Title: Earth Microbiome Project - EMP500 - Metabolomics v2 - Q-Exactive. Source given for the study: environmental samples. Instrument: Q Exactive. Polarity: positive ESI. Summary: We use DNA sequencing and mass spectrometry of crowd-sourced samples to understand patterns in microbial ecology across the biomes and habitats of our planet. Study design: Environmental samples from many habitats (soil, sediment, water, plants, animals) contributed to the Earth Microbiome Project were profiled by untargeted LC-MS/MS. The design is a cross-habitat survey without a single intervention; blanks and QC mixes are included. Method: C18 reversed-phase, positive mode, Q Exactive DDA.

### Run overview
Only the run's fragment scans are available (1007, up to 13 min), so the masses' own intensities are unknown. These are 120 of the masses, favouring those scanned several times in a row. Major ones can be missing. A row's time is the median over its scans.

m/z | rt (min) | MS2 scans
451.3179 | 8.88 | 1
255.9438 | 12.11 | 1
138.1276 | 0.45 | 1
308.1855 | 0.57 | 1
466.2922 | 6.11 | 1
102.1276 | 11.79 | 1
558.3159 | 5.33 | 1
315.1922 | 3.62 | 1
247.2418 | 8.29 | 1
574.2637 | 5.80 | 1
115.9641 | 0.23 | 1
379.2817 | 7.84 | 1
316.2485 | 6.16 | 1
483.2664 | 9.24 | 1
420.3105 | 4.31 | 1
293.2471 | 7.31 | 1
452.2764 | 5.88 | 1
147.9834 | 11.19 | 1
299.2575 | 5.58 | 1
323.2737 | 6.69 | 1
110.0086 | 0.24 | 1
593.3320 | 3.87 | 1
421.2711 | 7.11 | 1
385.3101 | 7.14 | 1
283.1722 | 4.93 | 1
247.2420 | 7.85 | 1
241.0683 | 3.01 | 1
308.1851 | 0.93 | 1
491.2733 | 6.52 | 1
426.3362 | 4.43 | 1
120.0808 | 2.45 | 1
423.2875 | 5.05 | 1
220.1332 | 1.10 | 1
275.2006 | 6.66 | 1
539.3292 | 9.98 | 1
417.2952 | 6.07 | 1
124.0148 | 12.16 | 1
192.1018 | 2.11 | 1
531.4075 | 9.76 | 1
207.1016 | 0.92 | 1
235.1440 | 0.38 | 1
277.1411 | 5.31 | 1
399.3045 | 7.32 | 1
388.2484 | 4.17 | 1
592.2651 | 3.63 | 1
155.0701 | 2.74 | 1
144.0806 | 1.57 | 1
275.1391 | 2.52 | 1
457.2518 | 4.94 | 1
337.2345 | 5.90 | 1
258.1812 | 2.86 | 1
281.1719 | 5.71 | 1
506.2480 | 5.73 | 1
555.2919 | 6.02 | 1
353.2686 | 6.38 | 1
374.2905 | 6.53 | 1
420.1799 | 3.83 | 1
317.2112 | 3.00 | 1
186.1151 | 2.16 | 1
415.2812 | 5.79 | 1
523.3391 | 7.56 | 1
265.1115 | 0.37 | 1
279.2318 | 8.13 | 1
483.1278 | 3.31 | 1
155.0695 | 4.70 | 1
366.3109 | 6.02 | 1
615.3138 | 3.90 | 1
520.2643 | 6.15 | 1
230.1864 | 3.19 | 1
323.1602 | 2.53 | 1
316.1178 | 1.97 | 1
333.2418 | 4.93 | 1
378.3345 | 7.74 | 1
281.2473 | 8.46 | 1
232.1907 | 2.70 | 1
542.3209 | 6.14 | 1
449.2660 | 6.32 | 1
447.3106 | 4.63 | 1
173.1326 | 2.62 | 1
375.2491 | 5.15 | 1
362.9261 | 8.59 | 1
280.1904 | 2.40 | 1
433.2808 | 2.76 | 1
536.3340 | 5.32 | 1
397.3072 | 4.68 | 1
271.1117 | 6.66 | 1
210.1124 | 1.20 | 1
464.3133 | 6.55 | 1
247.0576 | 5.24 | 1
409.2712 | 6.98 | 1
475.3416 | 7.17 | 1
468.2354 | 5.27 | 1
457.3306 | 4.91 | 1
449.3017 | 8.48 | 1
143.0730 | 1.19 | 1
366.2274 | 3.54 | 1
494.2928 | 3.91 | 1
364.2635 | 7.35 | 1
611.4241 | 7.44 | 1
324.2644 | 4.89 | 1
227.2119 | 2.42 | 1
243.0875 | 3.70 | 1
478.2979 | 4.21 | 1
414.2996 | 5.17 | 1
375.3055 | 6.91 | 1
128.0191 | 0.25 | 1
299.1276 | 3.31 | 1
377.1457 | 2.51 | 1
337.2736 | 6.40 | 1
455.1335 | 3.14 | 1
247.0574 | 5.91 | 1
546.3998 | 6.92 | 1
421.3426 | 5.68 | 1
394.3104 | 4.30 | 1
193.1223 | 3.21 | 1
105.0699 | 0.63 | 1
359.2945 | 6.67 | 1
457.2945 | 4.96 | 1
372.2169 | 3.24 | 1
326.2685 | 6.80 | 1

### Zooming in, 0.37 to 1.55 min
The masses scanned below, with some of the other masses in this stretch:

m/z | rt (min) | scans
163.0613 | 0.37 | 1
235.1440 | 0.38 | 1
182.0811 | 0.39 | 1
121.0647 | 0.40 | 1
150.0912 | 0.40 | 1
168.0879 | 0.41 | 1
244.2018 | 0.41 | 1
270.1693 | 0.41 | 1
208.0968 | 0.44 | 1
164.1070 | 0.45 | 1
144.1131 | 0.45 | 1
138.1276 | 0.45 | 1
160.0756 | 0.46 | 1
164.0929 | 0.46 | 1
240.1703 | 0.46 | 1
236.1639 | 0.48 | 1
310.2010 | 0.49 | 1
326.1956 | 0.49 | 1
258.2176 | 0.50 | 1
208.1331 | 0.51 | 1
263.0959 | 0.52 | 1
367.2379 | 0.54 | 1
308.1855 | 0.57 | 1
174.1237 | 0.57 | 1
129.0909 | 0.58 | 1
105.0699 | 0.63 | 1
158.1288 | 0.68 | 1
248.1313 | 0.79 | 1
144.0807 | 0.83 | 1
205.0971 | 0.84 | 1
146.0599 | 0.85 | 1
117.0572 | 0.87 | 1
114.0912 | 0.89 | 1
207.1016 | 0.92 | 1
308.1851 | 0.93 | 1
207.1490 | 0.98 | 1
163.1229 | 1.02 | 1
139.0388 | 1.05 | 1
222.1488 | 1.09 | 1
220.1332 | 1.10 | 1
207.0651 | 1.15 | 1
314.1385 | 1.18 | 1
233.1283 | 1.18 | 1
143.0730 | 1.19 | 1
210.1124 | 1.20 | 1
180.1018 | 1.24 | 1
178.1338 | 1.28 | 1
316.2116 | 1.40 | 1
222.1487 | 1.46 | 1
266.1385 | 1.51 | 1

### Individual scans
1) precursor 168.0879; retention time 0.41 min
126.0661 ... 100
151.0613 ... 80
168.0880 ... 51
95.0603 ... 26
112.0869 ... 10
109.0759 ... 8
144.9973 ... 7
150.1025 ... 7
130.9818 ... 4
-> Assigned ions: 151.0613 C6H7N4O+, 126.0661 C5H8N3O+. Likely formula C6H9N5O ([M+H]+, ion C6H10N5O+).
Possible structures for C6H9N5O [M+H]+ (probability):
2-(4-methyl-6-oxo-1H-pyrimidin-2-yl)guanidine, Cc1cc(=O)[nH]c(N=C(N)N)n1: 0.46
2-Amino-2,3,6,7-tetrahydro-1H-pteridin-4-one, NC1NC(=O)C2=NCCN=C2N1: 0.12
Cc1cnc(N=C(N)N)[nH]c1=O (in silico): 0.03
other: 0.39

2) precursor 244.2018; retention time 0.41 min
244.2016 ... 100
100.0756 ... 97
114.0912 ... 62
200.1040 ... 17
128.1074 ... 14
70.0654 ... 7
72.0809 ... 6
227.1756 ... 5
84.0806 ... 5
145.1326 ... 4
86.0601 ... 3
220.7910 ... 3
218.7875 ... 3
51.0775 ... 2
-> Assigned ions: 227.1756 C12H23N2O2+, 128.1074 C7H14NO+, 114.0912 C6H12NO+, 100.0756 C5H10NO+, 72.0809 C4H10N+, 70.0654 C4H8N+. Ion formula C12H26N3O2+; adduct and structure open. Likely class: Carboxylic acids and derivatives.

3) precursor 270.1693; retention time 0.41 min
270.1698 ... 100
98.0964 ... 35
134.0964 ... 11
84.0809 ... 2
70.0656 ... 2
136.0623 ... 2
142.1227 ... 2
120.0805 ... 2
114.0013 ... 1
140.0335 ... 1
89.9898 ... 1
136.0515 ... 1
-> Candidate ion formulas, none certain: C14H24NO4+, score 0.64. Top candidate: [M+H]+ of C14H23NO4. Low-mass fragments fit 142.1227 C8H16NO+, 134.0964 C9H12N+, 98.0964 C6H12N+, 84.0809 C5H10N+, 70.0656 C4H8N+.

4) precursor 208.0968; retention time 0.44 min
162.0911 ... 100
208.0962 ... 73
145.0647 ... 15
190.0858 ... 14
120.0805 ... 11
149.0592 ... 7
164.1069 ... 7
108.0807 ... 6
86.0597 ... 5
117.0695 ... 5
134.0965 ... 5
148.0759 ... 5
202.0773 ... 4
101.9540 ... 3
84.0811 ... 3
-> Likely formula C11H13NO3 ([M+H]+, ion C11H14NO3+).

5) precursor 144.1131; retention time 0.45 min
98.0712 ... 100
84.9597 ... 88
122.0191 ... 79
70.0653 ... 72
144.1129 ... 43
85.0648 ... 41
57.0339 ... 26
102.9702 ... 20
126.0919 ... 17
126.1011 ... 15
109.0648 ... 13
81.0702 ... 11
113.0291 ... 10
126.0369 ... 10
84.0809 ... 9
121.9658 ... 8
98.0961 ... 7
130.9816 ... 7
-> Best ion formula, uncertain: C6H14N3O+.

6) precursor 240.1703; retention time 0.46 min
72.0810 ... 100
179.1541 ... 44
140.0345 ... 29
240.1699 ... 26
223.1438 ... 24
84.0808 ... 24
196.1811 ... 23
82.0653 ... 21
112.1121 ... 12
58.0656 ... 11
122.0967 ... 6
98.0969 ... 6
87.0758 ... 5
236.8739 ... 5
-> Assigned ions: 223.1438 C12H19N2O2+, 179.1541 C11H19N2+, 72.0810 C4H10N+. Likely formula C12H21N3O2 ([M+H]+, ion C12H22N3O2+).
Possible structures for C12H21N3O2 [M+H]+ (probability):
NCCCCNCCCn1cccc1C(=O)O (in silico): 0.14
other: 0.86

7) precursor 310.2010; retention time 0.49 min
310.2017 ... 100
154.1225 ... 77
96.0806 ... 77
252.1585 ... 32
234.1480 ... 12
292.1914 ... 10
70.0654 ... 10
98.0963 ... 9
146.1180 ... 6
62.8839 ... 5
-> Assigned ions: 252.1585 C14H22NO3+, 234.1480 C14H20NO2+, 154.1225 C9H16NO+, 96.0806 C6H10N+. Ion formula C17H28NO4+; adduct and structure open.

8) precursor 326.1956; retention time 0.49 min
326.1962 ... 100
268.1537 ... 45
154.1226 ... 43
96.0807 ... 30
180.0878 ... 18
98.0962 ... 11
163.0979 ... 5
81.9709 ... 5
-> Candidate ion formulas, none certain: C17H28NO5+, score 0.64. If C17H28NO5+: fragments: 268.1537 C14H22NO4+, 154.1226 C9H16NO+, 96.0807 C6H10N+.

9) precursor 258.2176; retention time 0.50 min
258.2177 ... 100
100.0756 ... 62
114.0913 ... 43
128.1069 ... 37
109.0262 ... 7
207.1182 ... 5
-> Fragments: 128.1069 C7H14NO+, 114.0913 C6H12NO+, 100.0756 C5H10NO+. Likely formula C13H27N3O2 ([M+H]+, ion C13H28N3O2+).
Possible structures for C13H27N3O2 [M+H]+ (probability):
CCCC(=O)NCCCCNCCCNC(C)=O (in silico): 0.12
CCCC(=O)NCCCNCCCCNC(C)=O (in silico): 0.07
other: 0.81

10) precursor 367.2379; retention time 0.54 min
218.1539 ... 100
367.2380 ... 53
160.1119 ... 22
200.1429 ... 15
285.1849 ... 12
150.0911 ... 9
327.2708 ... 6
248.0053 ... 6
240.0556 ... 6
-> Fragments: 218.1539 C14H20NO+, 160.1119 C11H14N+. [M+H]+ of C23H30N2O2, probably CCC(=O)N(c1ccccc1)C1CCN(CC(O)c2ccccc2)CC1C.
Possible structures for C23H30N2O2 [M+H]+ (probability):
CCC(=O)N(c1ccccc1)C1CCN(CC(O)c2ccccc2)CC1C: 0.80
other: 0.20

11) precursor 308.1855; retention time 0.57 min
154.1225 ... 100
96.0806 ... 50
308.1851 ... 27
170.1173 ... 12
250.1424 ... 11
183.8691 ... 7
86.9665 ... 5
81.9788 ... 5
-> Fragments: 170.1173 C9H16NO2+, 154.1225 C9H16NO+, 96.0806 C6H10N+. Ion formula C17H26NO4+; adduct and structure open.

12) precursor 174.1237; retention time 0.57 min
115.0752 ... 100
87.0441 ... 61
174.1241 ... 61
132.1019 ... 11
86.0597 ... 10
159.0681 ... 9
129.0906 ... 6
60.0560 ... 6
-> Likely formula C7H15N3O2 ([M+H]+, ion C7H16N3O2+). Likely class: Carboxylic acids and derivatives.
Possible structures for C7H15N3O2 [M+H]+ (probability):
ethyl 4-(diaminomethylideneamino)butanoate, CCOC(=O)CCCNC(=N)N (in silico): 0.17
other: 0.83

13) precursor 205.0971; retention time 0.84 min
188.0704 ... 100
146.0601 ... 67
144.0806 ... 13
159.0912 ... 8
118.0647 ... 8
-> Losses: H3N (ammonia) to 188.0704, CH2O2 (formic acid (or H2O + CO)) to 159.0912. Marker ions: 159.0912 tryptophan immonium. Putatively Tryptophan (C11H12N2O2, [M+H]+): NC(Cc1c[nH]c2ccccc12)C(=O)O The isomer O=C(O)CNCc1c[nH]c2ccccc12 fits about as well.

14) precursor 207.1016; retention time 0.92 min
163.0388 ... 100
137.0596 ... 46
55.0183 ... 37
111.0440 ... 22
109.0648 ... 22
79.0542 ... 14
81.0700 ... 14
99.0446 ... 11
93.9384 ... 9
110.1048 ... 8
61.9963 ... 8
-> Assigned product ions: 163.0388 C9H7O3+, 137.0596 C8H9O2+, 111.0440 C6H7O2+, 55.0183 C3H3O+. Ion formula C12H15O3+; adduct and structure open.

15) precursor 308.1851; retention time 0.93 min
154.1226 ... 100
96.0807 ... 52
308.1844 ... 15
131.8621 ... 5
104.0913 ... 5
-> Likely formula C17H25NO4 ([M+H]+, ion C17H26NO4+).

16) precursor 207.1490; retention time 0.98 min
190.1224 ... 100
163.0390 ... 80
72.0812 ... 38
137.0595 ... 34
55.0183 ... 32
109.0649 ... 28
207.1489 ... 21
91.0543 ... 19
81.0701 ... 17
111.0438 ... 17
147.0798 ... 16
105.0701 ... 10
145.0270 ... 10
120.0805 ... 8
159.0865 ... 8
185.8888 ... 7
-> Assigned product ions: 190.1224 C12H16NO+, 109.0649 C7H9O+, 72.0812 C4H10N+, 55.0183 C3H3O+. Likely formula C12H18N2O ([M+H]+, ion C12H19N2O+).
Possible structures for C12H18N2O [M+H]+ (probability):
N-(4-aminobutyl)-2-phenylacetamide, NCCCCNC(=O)Cc1ccccc1 (in silico): 0.20
N-(4-aminobutyl)-4-methylbenzamide, Cc1ccc(C(=O)NCCCCN)cc1 (in silico): 0.03
other: 0.77

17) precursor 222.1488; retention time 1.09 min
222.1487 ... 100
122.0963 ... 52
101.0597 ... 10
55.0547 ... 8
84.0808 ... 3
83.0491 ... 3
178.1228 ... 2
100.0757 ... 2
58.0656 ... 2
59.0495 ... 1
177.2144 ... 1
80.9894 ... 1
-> Assigned product ions: 122.0963 C8H12N+, 101.0597 C5H9O2+, 84.0808 C5H10N+, 83.0491 C5H7O+, 55.0547 C4H7+. Ion formula C13H20NO2+; adduct and structure open.

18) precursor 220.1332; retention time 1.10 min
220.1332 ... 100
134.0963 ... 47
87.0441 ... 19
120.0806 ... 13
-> Peaks explained: 134.0963 C9H12N+, 120.0806 C8H10N+, 87.0441 C4H7O2+. Likely formula C13H17NO2 ([M+H]+, ion C13H18NO2+).

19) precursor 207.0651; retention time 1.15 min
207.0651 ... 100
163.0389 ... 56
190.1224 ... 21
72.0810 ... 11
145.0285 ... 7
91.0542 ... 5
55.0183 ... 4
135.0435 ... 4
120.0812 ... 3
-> Peaks explained: 163.0389 C9H7O3+, 145.0285 C9H5O2+, 91.0542 C7H7+, 55.0183 C3H3O+. Ion formula C11H11O4+; adduct and structure open.

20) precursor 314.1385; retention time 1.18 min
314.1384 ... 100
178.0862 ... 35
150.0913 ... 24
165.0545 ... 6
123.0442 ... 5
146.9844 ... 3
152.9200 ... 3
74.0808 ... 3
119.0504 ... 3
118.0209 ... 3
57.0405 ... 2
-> Fragments: 178.0862 C10H12NO2+, 165.0545 C9H9O3+, 150.0913 C9H12NO+, 123.0442 C7H7O2+. Ion formula C18H20NO4+; adduct and structure open.

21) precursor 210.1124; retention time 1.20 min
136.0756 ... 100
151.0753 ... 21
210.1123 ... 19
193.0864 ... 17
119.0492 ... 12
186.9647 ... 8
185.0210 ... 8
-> Peaks explained: 193.0864 C11H13O3+, 151.0753 C9H11O2+, 136.0756 C8H10NO+, 119.0492 C8H7O+. [M+H]+ of C11H15NO3, probably Tyrosine ethyl ester, CCOC(=O)C(N)Cc1ccc(O)cc1.
Possible structures for C11H15NO3 [M+H]+ (probability):
Tyrosine ethyl ester, CCOC(=O)C(N)Cc1ccc(O)cc1: 0.79
other: 0.21

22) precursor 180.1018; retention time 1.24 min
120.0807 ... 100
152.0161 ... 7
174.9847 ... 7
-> Likely formula C10H13NO2 ([M+H]+, ion C10H14NO2+).
Possible structures for C10H13NO2 [M+H]+ (probability):
Methyl l-phenylalaninate, COC(=O)C(N)Cc1ccccc1: 0.27
other: 0.73

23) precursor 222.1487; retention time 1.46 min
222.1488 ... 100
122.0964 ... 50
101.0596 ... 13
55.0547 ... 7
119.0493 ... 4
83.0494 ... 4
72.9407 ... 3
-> Assigned product ions: 122.0964 C8H12N+, 101.0596 C5H9O2+. Ion formula C13H20NO2+; adduct and structure open.

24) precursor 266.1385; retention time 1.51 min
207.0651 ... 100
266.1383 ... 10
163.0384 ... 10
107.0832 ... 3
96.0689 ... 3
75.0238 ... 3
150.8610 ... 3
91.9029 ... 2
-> Peaks explained: 207.0651 C11H11O4+, 163.0384 C9H7O3+. Best ion formula, uncertain: C14H20NO4+.

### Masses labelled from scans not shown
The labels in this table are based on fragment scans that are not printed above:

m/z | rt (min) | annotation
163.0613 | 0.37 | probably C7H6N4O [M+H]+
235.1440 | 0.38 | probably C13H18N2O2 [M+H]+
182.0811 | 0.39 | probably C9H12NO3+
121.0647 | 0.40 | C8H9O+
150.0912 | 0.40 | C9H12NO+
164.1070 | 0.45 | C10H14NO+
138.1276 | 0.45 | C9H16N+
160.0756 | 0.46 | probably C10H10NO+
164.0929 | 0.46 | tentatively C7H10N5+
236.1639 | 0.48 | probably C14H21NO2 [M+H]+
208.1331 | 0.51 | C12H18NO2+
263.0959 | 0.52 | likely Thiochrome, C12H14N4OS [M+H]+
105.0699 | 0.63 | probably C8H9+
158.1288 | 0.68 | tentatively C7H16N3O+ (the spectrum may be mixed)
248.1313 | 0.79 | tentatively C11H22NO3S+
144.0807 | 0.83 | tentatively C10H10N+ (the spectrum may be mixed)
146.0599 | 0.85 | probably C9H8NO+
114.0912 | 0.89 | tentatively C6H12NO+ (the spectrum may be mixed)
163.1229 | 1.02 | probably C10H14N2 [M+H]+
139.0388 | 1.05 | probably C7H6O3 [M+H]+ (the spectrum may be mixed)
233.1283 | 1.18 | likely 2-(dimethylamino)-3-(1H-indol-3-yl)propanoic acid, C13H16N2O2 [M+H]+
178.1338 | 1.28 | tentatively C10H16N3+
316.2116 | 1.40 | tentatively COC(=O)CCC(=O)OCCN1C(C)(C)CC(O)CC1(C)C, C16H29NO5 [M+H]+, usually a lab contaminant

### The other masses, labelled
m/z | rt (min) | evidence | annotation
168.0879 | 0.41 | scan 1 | probably C6H9N5O [M+H]+
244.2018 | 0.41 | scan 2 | C12H26N3O2+
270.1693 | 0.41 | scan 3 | unassigned
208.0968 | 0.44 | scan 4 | probably C11H13NO3 [M+H]+
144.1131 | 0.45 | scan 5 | tentatively C6H14N3O+
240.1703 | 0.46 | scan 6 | probably C12H21N3O2 [M+H]+
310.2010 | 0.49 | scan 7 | C17H28NO4+
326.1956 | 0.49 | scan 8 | unassigned
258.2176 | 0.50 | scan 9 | probably C13H27N3O2 [M+H]+
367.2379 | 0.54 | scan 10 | likely CCC(=O)N(c1ccccc1)C1CCN(CC(O)c2ccccc2)CC1C, C23H30N2O2 [M+H]+
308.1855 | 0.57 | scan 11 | C17H26NO4+
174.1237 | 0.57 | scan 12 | probably C7H15N3O2 [M+H]+
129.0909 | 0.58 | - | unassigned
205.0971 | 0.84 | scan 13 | putatively Tryptophan or an isomer, C11H12N2O2 [M+H]+
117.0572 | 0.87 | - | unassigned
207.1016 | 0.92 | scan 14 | C12H15O3+
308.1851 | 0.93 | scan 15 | probably C17H25NO4 [M+H]+
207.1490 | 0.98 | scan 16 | probably C12H18N2O [M+H]+
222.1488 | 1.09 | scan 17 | C13H20NO2+
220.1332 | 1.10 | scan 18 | probably C13H17NO2 [M+H]+
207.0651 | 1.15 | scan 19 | C11H11O4+
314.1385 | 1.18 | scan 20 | C18H20NO4+
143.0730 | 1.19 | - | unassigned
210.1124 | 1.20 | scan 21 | likely Tyrosine ethyl ester, C11H15NO3 [M+H]+
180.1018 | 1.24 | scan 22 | probably C10H13NO2 [M+H]+
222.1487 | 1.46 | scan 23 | C13H20NO2+
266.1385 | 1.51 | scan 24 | tentatively C14H20NO4+